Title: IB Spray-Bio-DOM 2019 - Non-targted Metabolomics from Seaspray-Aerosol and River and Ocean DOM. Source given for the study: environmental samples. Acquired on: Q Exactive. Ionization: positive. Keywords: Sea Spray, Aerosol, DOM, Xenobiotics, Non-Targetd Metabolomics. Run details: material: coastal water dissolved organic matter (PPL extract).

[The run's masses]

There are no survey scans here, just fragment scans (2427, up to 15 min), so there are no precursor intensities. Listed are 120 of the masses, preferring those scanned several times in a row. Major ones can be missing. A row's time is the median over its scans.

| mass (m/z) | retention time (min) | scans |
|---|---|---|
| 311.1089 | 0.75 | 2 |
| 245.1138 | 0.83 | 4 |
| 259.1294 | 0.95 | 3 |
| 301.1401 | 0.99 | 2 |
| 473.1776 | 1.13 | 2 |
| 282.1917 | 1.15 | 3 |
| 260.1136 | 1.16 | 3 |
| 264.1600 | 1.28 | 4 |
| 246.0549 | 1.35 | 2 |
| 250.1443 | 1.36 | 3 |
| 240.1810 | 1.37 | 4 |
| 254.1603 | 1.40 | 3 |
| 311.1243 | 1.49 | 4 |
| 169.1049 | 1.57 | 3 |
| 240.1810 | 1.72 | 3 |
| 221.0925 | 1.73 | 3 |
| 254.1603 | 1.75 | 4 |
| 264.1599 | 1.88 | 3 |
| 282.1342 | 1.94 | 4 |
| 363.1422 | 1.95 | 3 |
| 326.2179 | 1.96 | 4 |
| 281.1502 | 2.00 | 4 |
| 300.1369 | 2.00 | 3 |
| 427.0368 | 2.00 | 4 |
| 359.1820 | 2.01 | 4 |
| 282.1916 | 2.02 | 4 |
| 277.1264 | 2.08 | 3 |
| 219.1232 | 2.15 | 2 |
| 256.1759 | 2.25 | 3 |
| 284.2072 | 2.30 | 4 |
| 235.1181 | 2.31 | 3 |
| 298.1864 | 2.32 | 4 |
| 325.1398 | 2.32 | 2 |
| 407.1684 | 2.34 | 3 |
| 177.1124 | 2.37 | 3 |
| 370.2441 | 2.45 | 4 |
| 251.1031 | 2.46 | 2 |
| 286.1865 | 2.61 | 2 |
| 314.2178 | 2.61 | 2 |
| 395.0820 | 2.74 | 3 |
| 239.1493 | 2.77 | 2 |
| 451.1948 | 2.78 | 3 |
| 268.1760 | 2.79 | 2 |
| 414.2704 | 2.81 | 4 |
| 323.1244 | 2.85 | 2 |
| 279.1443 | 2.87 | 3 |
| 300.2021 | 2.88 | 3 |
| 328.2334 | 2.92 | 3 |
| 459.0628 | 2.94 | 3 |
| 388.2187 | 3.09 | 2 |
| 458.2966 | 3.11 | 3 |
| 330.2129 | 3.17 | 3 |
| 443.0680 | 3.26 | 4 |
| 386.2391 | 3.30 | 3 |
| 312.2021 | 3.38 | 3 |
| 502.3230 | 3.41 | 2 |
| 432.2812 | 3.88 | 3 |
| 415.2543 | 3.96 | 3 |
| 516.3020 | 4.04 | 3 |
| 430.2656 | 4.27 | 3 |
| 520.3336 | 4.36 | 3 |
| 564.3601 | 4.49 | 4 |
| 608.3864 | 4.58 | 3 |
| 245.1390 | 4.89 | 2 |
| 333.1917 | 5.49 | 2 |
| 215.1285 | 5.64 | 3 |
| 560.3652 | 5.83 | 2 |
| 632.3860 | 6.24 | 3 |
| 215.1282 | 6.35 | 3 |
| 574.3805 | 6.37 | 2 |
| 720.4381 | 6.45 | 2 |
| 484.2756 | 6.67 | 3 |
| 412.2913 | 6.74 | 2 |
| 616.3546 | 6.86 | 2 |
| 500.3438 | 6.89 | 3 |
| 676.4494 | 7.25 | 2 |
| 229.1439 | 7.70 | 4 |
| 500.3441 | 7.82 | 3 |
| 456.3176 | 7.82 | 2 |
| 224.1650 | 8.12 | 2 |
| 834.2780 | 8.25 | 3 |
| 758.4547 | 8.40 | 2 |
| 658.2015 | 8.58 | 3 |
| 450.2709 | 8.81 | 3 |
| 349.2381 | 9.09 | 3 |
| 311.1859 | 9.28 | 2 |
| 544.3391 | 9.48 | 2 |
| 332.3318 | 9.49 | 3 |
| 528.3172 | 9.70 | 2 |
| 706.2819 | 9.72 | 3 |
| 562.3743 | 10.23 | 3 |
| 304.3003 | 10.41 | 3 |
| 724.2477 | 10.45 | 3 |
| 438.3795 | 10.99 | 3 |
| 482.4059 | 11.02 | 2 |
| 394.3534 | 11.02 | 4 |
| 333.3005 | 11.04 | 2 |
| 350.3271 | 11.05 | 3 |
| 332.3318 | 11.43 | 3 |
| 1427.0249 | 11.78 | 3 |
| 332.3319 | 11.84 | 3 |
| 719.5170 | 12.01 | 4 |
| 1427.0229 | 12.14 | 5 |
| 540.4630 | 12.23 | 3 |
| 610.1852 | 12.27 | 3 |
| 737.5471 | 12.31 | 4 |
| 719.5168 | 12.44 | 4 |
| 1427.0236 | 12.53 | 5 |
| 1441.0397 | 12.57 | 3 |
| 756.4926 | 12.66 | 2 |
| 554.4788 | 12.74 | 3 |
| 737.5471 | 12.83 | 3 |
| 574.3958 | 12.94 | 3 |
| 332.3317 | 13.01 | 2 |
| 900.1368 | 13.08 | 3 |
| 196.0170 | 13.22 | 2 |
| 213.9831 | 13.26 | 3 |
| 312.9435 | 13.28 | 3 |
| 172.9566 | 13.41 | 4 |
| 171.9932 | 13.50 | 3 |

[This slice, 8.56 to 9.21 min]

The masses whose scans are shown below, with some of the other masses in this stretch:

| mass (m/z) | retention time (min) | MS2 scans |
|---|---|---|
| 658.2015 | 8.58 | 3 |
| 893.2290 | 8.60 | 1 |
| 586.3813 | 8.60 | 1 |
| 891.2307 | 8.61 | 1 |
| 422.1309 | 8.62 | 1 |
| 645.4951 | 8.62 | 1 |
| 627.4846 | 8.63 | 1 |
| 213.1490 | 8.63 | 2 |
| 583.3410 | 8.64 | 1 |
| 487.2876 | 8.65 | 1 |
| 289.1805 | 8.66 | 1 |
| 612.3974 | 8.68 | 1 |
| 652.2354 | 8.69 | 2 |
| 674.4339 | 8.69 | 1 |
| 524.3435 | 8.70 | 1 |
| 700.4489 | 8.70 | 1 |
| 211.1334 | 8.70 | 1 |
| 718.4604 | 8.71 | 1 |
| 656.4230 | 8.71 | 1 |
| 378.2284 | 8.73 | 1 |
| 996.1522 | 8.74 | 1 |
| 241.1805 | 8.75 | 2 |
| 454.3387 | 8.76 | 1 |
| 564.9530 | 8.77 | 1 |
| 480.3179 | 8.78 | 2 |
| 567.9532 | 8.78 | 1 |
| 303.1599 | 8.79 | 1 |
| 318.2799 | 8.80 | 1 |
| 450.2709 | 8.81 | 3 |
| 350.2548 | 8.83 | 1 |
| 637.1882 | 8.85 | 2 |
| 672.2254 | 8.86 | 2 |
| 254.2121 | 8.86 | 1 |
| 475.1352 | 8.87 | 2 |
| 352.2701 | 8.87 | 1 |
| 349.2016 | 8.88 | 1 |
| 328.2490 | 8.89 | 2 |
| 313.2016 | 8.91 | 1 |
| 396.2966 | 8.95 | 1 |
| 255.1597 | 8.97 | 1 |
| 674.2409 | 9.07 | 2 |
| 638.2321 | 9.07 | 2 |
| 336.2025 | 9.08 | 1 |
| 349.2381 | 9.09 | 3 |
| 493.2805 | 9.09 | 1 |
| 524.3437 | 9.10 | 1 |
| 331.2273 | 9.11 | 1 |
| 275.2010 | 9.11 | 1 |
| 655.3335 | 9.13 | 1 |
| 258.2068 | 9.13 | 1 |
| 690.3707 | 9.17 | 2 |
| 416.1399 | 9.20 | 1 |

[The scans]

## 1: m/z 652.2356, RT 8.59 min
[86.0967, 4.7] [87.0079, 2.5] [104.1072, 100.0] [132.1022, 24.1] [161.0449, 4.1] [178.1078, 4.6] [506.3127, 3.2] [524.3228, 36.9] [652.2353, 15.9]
Fragments with one fitting formula: 132.1022 C6H14NO2+, 104.1072 C5H14NO+. Possible markers: 104.1072 (choline). Formula: undetermined. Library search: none.

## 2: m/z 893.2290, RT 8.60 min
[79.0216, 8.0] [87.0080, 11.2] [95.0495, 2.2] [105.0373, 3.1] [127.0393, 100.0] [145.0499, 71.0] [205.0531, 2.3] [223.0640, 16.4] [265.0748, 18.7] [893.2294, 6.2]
Fragments with one fitting formula: 145.0499 C6H9O4+, 127.0393 C6H7O3+, 87.0080 C3H3O3+. Formula: undetermined. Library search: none.

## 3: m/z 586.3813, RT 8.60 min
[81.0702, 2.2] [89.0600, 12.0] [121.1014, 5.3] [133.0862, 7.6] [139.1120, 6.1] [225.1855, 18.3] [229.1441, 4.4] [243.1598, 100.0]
C27H56NO12+; most likely C27H52O12 as [M+NH4]+. No structure assigned.
Peak formulas, by exact mass: 89.0600 = C4H9O2+; 121.1014 = C9H13+; 139.1120 = C9H15O+; 225.1855 = C14H25O2+; 229.1441 = C12H21O4+; 243.1598 = C13H23O4+

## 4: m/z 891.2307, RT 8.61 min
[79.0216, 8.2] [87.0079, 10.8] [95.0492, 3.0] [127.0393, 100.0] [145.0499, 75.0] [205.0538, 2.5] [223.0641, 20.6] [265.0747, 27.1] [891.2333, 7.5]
Fragments with one fitting formula: 145.0499 C6H9O4+, 127.0393 C6H7O3+, 87.0079 C3H3O3+. Formula: undetermined. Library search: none.

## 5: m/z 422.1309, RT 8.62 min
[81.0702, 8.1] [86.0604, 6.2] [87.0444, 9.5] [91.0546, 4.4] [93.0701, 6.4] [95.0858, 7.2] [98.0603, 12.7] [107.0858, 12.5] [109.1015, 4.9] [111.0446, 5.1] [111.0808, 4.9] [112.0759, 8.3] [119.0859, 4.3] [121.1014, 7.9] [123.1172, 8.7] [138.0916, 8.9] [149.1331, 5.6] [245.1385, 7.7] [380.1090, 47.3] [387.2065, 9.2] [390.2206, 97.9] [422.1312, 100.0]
Fragments with one fitting formula: 149.1331 C11H17+, 138.0916 C8H12NO+, 123.1172 C9H15+, 121.1014 C9H13+, 112.0759 C6H10NO+, 111.0808 C7H11O+, 111.0446 C6H7O2+, 107.0858 C8H11+, 98.0603 C5H8NO+, 95.0858 C7H11+, 93.0701 C7H9+, 87.0444 C4H7O2+, 86.0604 C4H8NO+, 81.0702 C6H9+. Formula: undetermined. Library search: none.

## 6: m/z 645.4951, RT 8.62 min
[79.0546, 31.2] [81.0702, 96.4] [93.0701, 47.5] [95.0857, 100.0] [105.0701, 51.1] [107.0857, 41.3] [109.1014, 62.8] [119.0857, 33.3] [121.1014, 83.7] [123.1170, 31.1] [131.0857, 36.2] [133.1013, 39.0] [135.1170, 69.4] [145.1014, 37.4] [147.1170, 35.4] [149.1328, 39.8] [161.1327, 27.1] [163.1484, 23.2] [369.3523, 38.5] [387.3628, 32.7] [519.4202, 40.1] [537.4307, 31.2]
Ion formula probably C36H69O9+. Another ion of the same compound would help confirm this.
Peak formulas, by exact mass: 79.0546 = C6H7+; 81.0702 = C6H9+; 93.0701 = C7H9+; 95.0857 = C7H11+; 105.0701 = C8H9+; 107.0857 = C8H11+; 109.1014 = C8H13+; 119.0857 = C9H11+; 121.1014 = C9H13+; 123.1170 = C9H15+; 131.0857 = C10H11+; 135.1170 = C10H15+; 145.1014 = C11H13+; 147.1170 = C11H15+; 149.1328 = C11H17+; 161.1327 = C12H17+; 163.1484 = C12H19+

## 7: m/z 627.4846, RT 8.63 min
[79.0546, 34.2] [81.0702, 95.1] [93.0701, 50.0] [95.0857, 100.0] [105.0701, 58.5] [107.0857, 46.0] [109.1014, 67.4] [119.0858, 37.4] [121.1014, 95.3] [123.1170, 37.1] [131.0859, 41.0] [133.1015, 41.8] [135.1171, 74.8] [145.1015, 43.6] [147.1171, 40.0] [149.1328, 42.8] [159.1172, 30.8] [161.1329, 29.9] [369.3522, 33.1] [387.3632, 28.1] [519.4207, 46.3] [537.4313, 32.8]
C36H67O8+; most likely C36H66O8 as [M+H]+. No structure assigned.
Peak formulas, by exact mass: 79.0546 = C6H7+; 81.0702 = C6H9+; 93.0701 = C7H9+; 95.0857 = C7H11+; 105.0701 = C8H9+; 107.0857 = C8H11+; 109.1014 = C8H13+; 119.0858 = C9H11+; 121.1014 = C9H13+; 123.1170 = C9H15+; 131.0859 = C10H11+; 135.1171 = C10H15+; 145.1015 = C11H13+; 147.1171 = C11H15+; 149.1328 = C11H17+; 159.1172 = C12H15+; 161.1329 = C12H17+; 387.3632 = C27H47O+; 537.4313 = C36H57O3+

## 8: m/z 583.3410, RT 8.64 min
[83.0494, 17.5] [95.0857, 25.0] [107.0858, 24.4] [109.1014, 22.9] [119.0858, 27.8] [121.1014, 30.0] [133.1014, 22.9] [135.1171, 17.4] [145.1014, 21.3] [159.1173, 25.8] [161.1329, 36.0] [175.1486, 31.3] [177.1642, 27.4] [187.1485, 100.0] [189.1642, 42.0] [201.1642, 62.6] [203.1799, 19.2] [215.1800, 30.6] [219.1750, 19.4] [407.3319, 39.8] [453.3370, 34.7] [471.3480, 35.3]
Fragments with one fitting formula: 161.1329 C12H17+, 159.1173 C12H15+, 145.1014 C11H13+, 135.1171 C10H15+, 121.1014 C9H13+, 119.0858 C9H11+, 109.1014 C8H13+, 107.0858 C8H11+, 95.0857 C7H11+, 83.0494 C5H7O+. Formula candidates: C31H52O8P+, score 0.39. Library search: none.

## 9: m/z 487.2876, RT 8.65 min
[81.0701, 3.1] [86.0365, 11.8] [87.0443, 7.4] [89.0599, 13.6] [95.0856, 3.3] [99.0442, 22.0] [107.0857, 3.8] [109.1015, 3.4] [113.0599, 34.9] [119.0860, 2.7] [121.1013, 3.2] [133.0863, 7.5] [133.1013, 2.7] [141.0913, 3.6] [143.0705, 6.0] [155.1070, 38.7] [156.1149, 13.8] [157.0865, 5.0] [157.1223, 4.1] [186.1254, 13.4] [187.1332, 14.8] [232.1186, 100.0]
Fragments with one fitting formula: 157.0865 C8H13O3+, 155.1070 C9H15O2+, 143.0705 C7H11O3+, 113.0599 C6H9O2+, 99.0442 C5H7O2+, 89.0599 C4H9O2+, 87.0443 C4H7O2+. Formula: undetermined. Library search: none.

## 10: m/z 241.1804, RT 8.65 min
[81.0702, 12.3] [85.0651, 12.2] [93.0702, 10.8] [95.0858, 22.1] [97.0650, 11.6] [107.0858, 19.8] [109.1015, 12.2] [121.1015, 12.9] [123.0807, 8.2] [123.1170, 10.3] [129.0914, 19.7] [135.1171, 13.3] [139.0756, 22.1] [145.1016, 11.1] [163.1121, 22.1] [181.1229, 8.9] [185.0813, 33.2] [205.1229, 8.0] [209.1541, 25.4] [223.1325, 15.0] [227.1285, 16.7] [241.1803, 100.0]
C14H25O3+; most likely C14H24O3 as [M+H]+. No structure assigned.
Peak formulas, by exact mass: 81.0702 = C6H9+; 85.0651 = C5H9O+; 93.0702 = C7H9+; 95.0858 = C7H11+; 97.0650 = C6H9O+; 107.0858 = C8H11+; 109.1015 = C8H13+; 121.1015 = C9H13+; 123.0807 = C8H11O+; 123.1170 = C9H15+; 129.0914 = C7H13O2+; 135.1171 = C10H15+; 139.0756 = C8H11O2+; 145.1016 = C11H13+; 163.1121 = C11H15O+; 181.1229 = C11H17O2+ loss of C3H8O; 209.1541 = C13H21O2+ loss of CH4O; 241.1803 = precursor

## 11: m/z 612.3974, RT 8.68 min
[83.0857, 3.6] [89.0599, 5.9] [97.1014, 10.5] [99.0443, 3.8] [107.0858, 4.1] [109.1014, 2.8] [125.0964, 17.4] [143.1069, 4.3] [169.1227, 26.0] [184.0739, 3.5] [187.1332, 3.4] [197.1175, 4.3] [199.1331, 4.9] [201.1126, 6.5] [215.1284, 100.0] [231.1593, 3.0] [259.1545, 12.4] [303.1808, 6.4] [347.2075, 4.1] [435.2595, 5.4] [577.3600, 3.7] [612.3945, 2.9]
C29H58NO12+; most likely C29H54O12 as [M+NH4]+. No structure assigned.
Peak formulas, by exact mass: 89.0599 = C4H9O2+; 97.1014 = C7H13+; 107.0858 = C8H11+; 125.0964 = C8H13O+; 143.1069 = C8H15O2+; 169.1227 = C10H17O2+; 197.1175 = C11H17O3+; 199.1331 = C11H19O3+; 201.1126 = C10H17O4+; 215.1284 = C11H19O4+; 259.1545 = C13H23O5+; 303.1808 = C15H27O6+; 347.2075 = C17H31O7+; 435.2595 = C21H39O9+; 612.3945 = precursor

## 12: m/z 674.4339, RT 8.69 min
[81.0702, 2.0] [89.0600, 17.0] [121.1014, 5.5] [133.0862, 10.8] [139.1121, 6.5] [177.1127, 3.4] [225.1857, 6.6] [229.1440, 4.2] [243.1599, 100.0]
C31H64NO14+; most likely C31H60O14 as [M+NH4]+. No structure assigned.
Peak formulas, by exact mass: 89.0600 = C4H9O2+; 121.1014 = C9H13+; 139.1121 = C9H15O+; 225.1857 = C14H25O2+; 229.1440 = C12H21O4+; 243.1599 = C13H23O4+

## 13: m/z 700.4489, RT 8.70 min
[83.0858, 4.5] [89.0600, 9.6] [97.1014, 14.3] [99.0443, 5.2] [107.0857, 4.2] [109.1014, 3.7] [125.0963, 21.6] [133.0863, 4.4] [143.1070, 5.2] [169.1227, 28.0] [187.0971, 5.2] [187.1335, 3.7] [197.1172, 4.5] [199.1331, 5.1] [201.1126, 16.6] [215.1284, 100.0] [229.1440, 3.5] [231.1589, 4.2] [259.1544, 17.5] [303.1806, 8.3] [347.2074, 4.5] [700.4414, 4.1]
C33H66NO14+; most likely C33H62O14 as [M+NH4]+. No structure assigned.
Peak formulas, by exact mass: 83.0858 = C6H11+; 89.0600 = C4H9O2+; 97.1014 = C7H13+; 99.0443 = C5H7O2+; 107.0857 = C8H11+; 125.0963 = C8H13O+; 143.1070 = C8H15O2+; 169.1227 = C10H17O2+; 187.0971 = C9H15O4+; 197.1172 = C11H17O3+; 199.1331 = C11H19O3+; 201.1126 = C10H17O4+; 215.1284 = C11H19O4+; 231.1589 = C12H23O4+; 259.1544 = C13H23O5+; 303.1806 = C15H27O6+; 347.2074 = C17H31O7+; 700.4414 = precursor

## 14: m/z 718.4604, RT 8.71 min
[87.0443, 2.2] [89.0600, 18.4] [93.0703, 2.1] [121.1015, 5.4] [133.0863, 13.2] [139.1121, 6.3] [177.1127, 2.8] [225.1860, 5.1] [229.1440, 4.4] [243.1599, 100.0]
C33H68NO15+; most likely C33H64O15 as [M+NH4]+. No structure assigned.
Peak formulas, by exact mass: 89.0600 = C4H9O2+; 121.1015 = C9H13+; 139.1121 = C9H15O+; 225.1860 = C14H25O2+; 229.1440 = C12H21O4+; 243.1599 = C13H23O4+

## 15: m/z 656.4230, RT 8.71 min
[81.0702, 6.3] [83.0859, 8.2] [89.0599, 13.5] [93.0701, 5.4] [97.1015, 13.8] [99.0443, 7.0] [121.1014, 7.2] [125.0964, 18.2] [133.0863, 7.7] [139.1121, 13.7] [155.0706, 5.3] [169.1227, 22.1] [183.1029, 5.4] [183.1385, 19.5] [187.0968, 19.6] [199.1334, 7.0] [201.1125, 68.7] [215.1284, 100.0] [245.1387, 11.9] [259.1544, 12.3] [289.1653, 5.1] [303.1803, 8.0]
[M+NH4]+ of C31H58O13; a weak lead is CCCCCCCCC(=O)OCCOCCOCCOCCOCCOCCOCCOCCOC(=O)CCCCC(=O)O or something close to it.
Peak formulas, by exact mass: 81.0702 = C6H9+; 83.0859 = C6H11+; 89.0599 = C4H9O2+; 93.0701 = C7H9+; 97.1015 = C7H13+; 99.0443 = C5H7O2+; 121.1014 = C9H13+; 125.0964 = C8H13O+; 139.1121 = C9H15O+; 155.0706 = C8H11O3+; 169.1227 = C10H17O2+; 183.1385 = C11H19O2+; 187.0968 = C9H15O4+; 199.1334 = C11H19O3+; 201.1125 = C10H17O4+; 215.1284 = C11H19O4+; 245.1387 = C12H21O5+; 259.1544 = C13H23O5+; 289.1653 = C14H25O6+; 303.1803 = C15H27O6+

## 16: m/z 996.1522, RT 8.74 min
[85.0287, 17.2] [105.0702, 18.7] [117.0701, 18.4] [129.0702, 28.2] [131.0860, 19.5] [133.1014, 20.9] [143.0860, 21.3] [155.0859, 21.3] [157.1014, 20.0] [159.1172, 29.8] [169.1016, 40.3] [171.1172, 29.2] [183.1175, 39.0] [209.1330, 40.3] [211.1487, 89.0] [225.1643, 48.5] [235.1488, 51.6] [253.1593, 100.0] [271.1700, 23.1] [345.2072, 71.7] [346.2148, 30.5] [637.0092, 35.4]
Fragments with one fitting formula: 171.1172 C13H15+, 169.1016 C13H13+, 159.1172 C12H15+, 157.1014 C12H13+, 155.0859 C12H11+, 143.0860 C11H11+, 131.0860 C10H11+, 129.0702 C10H9+, 117.0701 C9H9+, 105.0702 C8H9+, 85.0287 C4H5O2+. Formula: undetermined. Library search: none.

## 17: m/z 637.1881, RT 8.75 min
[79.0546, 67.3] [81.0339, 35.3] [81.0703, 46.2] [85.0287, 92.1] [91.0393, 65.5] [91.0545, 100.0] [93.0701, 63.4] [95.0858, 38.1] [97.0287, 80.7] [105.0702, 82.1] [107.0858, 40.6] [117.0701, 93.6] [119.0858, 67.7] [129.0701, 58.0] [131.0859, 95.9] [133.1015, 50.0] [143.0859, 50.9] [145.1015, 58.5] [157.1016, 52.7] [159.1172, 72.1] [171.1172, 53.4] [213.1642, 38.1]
Fragments with one fitting formula: 171.1172 C13H15+, 159.1172 C12H15+, 157.1016 C12H13+, 145.1015 C11H13+, 143.0859 C11H11+, 131.0859 C10H11+, 129.0701 C10H9+, 119.0858 C9H11+, 117.0701 C9H9+, 107.0858 C8H11+, 105.0702 C8H9+, 97.0287 C5H5O2+, 95.0858 C7H11+, 93.0701 C7H9+, 91.0545 C7H7+, 91.0393 C3H7O3+, 85.0287 C4H5O2+, 81.0703 C6H9+, 81.0339 C5H5O+, 79.0546 C6H7+. Possible markers: 91.0545 (benzyl or tropylium). Formula: undetermined. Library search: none.

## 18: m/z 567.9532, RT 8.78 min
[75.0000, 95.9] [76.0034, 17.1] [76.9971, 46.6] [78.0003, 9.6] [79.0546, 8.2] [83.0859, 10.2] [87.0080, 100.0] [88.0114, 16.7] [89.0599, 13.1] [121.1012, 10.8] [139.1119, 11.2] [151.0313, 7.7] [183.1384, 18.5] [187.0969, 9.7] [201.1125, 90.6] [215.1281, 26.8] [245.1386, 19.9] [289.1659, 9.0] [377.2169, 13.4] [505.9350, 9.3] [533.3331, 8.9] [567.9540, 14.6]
Fragments with one fitting formula: 139.1119 C9H15O+, 121.1012 C9H13+, 89.0599 C4H9O2+, 87.0080 C3H3O3+, 83.0859 C6H11+, 79.0546 C6H7+. Formula: undetermined. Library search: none.

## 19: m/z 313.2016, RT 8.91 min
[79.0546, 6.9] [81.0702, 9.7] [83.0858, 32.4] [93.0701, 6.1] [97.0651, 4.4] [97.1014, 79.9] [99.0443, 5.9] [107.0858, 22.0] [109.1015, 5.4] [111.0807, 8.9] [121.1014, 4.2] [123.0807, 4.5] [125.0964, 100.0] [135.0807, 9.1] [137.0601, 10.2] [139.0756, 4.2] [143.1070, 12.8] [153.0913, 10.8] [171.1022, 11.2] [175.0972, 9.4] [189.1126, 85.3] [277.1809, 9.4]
Ion formula probably C17H29O5+.
Peak formulas, by exact mass: 79.0546 = C6H7+; 81.0702 = C6H9+; 83.0858 = C6H11+; 93.0701 = C7H9+; 97.0651 = C6H9O+; 97.1014 = C7H13+; 99.0443 = C5H7O2+; 107.0858 = C8H11+; 109.1015 = C8H13+; 111.0807 = C7H11O+; 121.1014 = C9H13+; 123.0807 = C8H11O+; 125.0964 = C8H13O+; 135.0807 = C9H11O+; 137.0601 = C8H9O2+; 139.0756 = C8H11O2+; 143.1070 = C8H15O2+; 153.0913 = C9H13O2+; 171.1022 = C9H15O3+; 175.0972 = C8H15O4+; 189.1126 = C9H17O4+; 277.1809 = C17H25O3+ loss of 2 H2O

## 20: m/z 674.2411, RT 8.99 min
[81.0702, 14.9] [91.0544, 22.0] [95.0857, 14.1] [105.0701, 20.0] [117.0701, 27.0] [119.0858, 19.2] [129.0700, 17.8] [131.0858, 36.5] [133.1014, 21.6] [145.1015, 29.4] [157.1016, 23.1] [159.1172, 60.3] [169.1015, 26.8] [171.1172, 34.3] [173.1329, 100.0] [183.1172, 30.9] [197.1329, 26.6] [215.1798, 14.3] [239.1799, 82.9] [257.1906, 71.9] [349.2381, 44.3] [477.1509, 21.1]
Fragments with one fitting formula: 173.1329 C13H17+, 171.1172 C13H15+, 169.1015 C13H13+, 159.1172 C12H15+, 157.1016 C12H13+, 145.1015 C11H13+, 131.0858 C10H11+, 129.0700 C10H9+, 119.0858 C9H11+, 117.0701 C9H9+, 105.0701 C8H9+, 95.0857 C7H11+, 91.0544 C7H7+, 81.0702 C6H9+. Possible markers: 91.0544 (benzyl or tropylium). Formula candidates: C28H40N3O16+, score 0.23. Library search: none.

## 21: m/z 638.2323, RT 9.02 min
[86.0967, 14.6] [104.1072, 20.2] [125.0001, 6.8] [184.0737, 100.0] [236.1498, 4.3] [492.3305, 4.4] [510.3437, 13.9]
Fragments with one fitting formula: 104.1072 C5H14NO+, 86.0967 C5H12N+. Possible markers: 104.1072 (choline). Formula candidates: C30H37N3NaO11+, score 0.14. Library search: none.

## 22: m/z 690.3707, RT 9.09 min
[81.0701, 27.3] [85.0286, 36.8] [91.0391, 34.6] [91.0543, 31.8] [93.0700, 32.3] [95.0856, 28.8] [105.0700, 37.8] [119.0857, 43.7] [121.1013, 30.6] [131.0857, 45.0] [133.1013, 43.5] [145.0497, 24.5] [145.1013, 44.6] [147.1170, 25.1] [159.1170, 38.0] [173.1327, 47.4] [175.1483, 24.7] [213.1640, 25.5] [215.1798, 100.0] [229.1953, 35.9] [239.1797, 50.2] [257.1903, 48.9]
Ion formula probably C33H56NO14+.
Peak formulas, by exact mass: 81.0701 = C6H9+; 85.0286 = C4H5O2+; 91.0391 = C3H7O3+; 91.0543 = C7H7+; 93.0700 = C7H9+; 95.0856 = C7H11+; 105.0700 = C8H9+; 119.0857 = C9H11+; 121.1013 = C9H13+; 131.0857 = C10H11+; 145.0497 = C6H9O4+; 145.1013 = C11H13+; 147.1170 = C11H15+; 159.1170 = C12H15+; 173.1327 = C13H17+; 175.1483 = C13H19+; 213.1640 = C16H21+; 215.1798 = C16H23+; 229.1953 = C17H25+; 239.1797 = C18H23+; 257.1903 = C18H25O+

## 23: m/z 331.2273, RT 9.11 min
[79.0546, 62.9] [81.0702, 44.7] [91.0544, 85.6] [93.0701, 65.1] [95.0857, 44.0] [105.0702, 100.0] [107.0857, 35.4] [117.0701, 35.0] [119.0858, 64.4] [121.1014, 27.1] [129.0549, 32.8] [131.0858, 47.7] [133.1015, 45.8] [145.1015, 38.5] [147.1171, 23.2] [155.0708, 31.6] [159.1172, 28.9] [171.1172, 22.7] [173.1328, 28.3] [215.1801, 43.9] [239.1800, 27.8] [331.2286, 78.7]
Composition C21H31O3+; not identified further.
Peak formulas, by exact mass: 79.0546 = C6H7+; 81.0702 = C6H9+; 91.0544 = C7H7+; 93.0701 = C7H9+; 95.0857 = C7H11+; 105.0702 = C8H9+; 107.0857 = C8H11+; 117.0701 = C9H9+; 119.0858 = C9H11+; 121.1014 = C9H13+; 129.0549 = C6H9O3+; 131.0858 = C10H11+; 145.1015 = C11H13+; 147.1171 = C11H15+; 155.0708 = C8H11O3+; 159.1172 = C12H15+; 171.1172 = C13H15+; 173.1328 = C13H17+; 215.1801 = C16H23+; 239.1800 = C18H23+ loss of C3H8O3; 331.2286 = precursor

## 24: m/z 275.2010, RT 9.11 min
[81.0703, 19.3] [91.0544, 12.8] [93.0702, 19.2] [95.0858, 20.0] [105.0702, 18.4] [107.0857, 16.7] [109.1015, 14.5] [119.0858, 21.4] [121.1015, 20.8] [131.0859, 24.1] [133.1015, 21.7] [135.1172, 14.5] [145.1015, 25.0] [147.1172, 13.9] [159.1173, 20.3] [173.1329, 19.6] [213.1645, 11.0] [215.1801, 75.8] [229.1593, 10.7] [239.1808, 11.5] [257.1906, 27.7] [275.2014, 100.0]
Composition C18H27O2+; not identified further.
Peak formulas, by exact mass: 81.0703 = C6H9+; 91.0544 = C7H7+; 93.0702 = C7H9+; 95.0858 = C7H11+; 105.0702 = C8H9+; 107.0857 = C8H11+; 109.1015 = C8H13+; 119.0858 = C9H11+; 121.1015 = C9H13+; 131.0859 = C10H11+; 135.1172 = C10H15+; 145.1015 = C11H13+; 147.1172 = C11H15+; 159.1173 = C12H15+; 173.1329 = C13H17+; 213.1645 = C16H21+ loss of C2H6O2; 215.1801 = C16H23+ loss of C2H4O2; 229.1593 = C16H21O+ loss of C2H6O; 239.1808 = C18H23+ loss of 2 H2O; 257.1906 = C18H25O+ loss of H2O; 275.2014 = precursor

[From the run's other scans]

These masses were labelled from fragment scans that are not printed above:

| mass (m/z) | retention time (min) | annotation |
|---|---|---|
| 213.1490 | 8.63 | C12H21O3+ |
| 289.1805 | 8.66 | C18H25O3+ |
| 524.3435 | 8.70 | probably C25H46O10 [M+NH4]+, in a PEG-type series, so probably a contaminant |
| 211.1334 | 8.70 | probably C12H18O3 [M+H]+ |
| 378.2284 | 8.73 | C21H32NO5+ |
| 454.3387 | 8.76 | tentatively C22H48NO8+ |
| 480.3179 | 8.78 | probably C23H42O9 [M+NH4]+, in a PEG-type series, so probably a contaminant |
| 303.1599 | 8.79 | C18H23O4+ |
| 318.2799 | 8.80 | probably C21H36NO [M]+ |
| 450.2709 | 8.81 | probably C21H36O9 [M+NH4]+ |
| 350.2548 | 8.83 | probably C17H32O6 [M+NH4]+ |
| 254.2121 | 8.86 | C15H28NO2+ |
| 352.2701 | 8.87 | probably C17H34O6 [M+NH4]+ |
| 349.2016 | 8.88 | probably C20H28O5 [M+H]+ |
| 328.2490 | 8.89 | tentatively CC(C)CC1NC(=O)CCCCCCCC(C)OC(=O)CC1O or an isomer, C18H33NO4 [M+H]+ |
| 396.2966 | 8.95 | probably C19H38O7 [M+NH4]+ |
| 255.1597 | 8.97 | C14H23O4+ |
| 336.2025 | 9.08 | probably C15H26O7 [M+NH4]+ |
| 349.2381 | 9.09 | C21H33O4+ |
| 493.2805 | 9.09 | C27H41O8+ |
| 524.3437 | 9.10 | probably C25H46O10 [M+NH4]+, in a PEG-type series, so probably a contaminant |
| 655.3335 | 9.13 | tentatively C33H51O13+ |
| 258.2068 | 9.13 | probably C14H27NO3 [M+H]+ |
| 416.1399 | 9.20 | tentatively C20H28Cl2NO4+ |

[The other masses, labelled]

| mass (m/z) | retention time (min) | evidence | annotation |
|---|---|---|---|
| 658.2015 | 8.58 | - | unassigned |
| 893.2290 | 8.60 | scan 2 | unassigned |
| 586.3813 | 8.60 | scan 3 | probably C27H52O12 [M+NH4]+ |
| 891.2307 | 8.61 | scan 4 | unassigned |
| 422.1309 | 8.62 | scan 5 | unassigned |
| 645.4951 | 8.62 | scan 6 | tentatively C36H69O9+ |
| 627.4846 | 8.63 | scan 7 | probably C36H66O8 [M+H]+ |
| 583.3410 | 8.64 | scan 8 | unassigned |
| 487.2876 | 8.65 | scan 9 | unassigned |
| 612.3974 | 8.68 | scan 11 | probably C29H54O12 [M+NH4]+, in a PEG-type series, so probably a contaminant |
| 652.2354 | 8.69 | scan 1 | unassigned |
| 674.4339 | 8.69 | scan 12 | probably C31H60O14 [M+NH4]+ |
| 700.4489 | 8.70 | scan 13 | probably C33H62O14 [M+NH4]+, in a PEG-type series, so probably a contaminant |
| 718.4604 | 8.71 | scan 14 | probably C33H64O15 [M+NH4]+ |
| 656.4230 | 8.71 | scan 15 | tentatively CCCCCCCCC(=O)OCCOCCOCCOCCOCCOCCOCCOCCOC(=O)CCCCC(=O)O or an isomer, C31H58O13 [M+NH4]+, usually a lab contaminant |
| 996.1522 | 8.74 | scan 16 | unassigned |
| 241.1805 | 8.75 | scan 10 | probably C14H24O3 [M+H]+ |
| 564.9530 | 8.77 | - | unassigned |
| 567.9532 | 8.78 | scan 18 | unassigned |
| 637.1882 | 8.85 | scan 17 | unassigned |
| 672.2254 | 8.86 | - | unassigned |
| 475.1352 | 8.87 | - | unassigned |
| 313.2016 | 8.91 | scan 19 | tentatively C17H29O5+ |
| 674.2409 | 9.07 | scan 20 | unassigned |
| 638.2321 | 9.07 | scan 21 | unassigned |
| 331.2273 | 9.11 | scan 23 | C21H31O3+ |
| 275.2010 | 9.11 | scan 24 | C18H27O2+ |
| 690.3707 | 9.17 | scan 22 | tentatively C33H56NO14+ |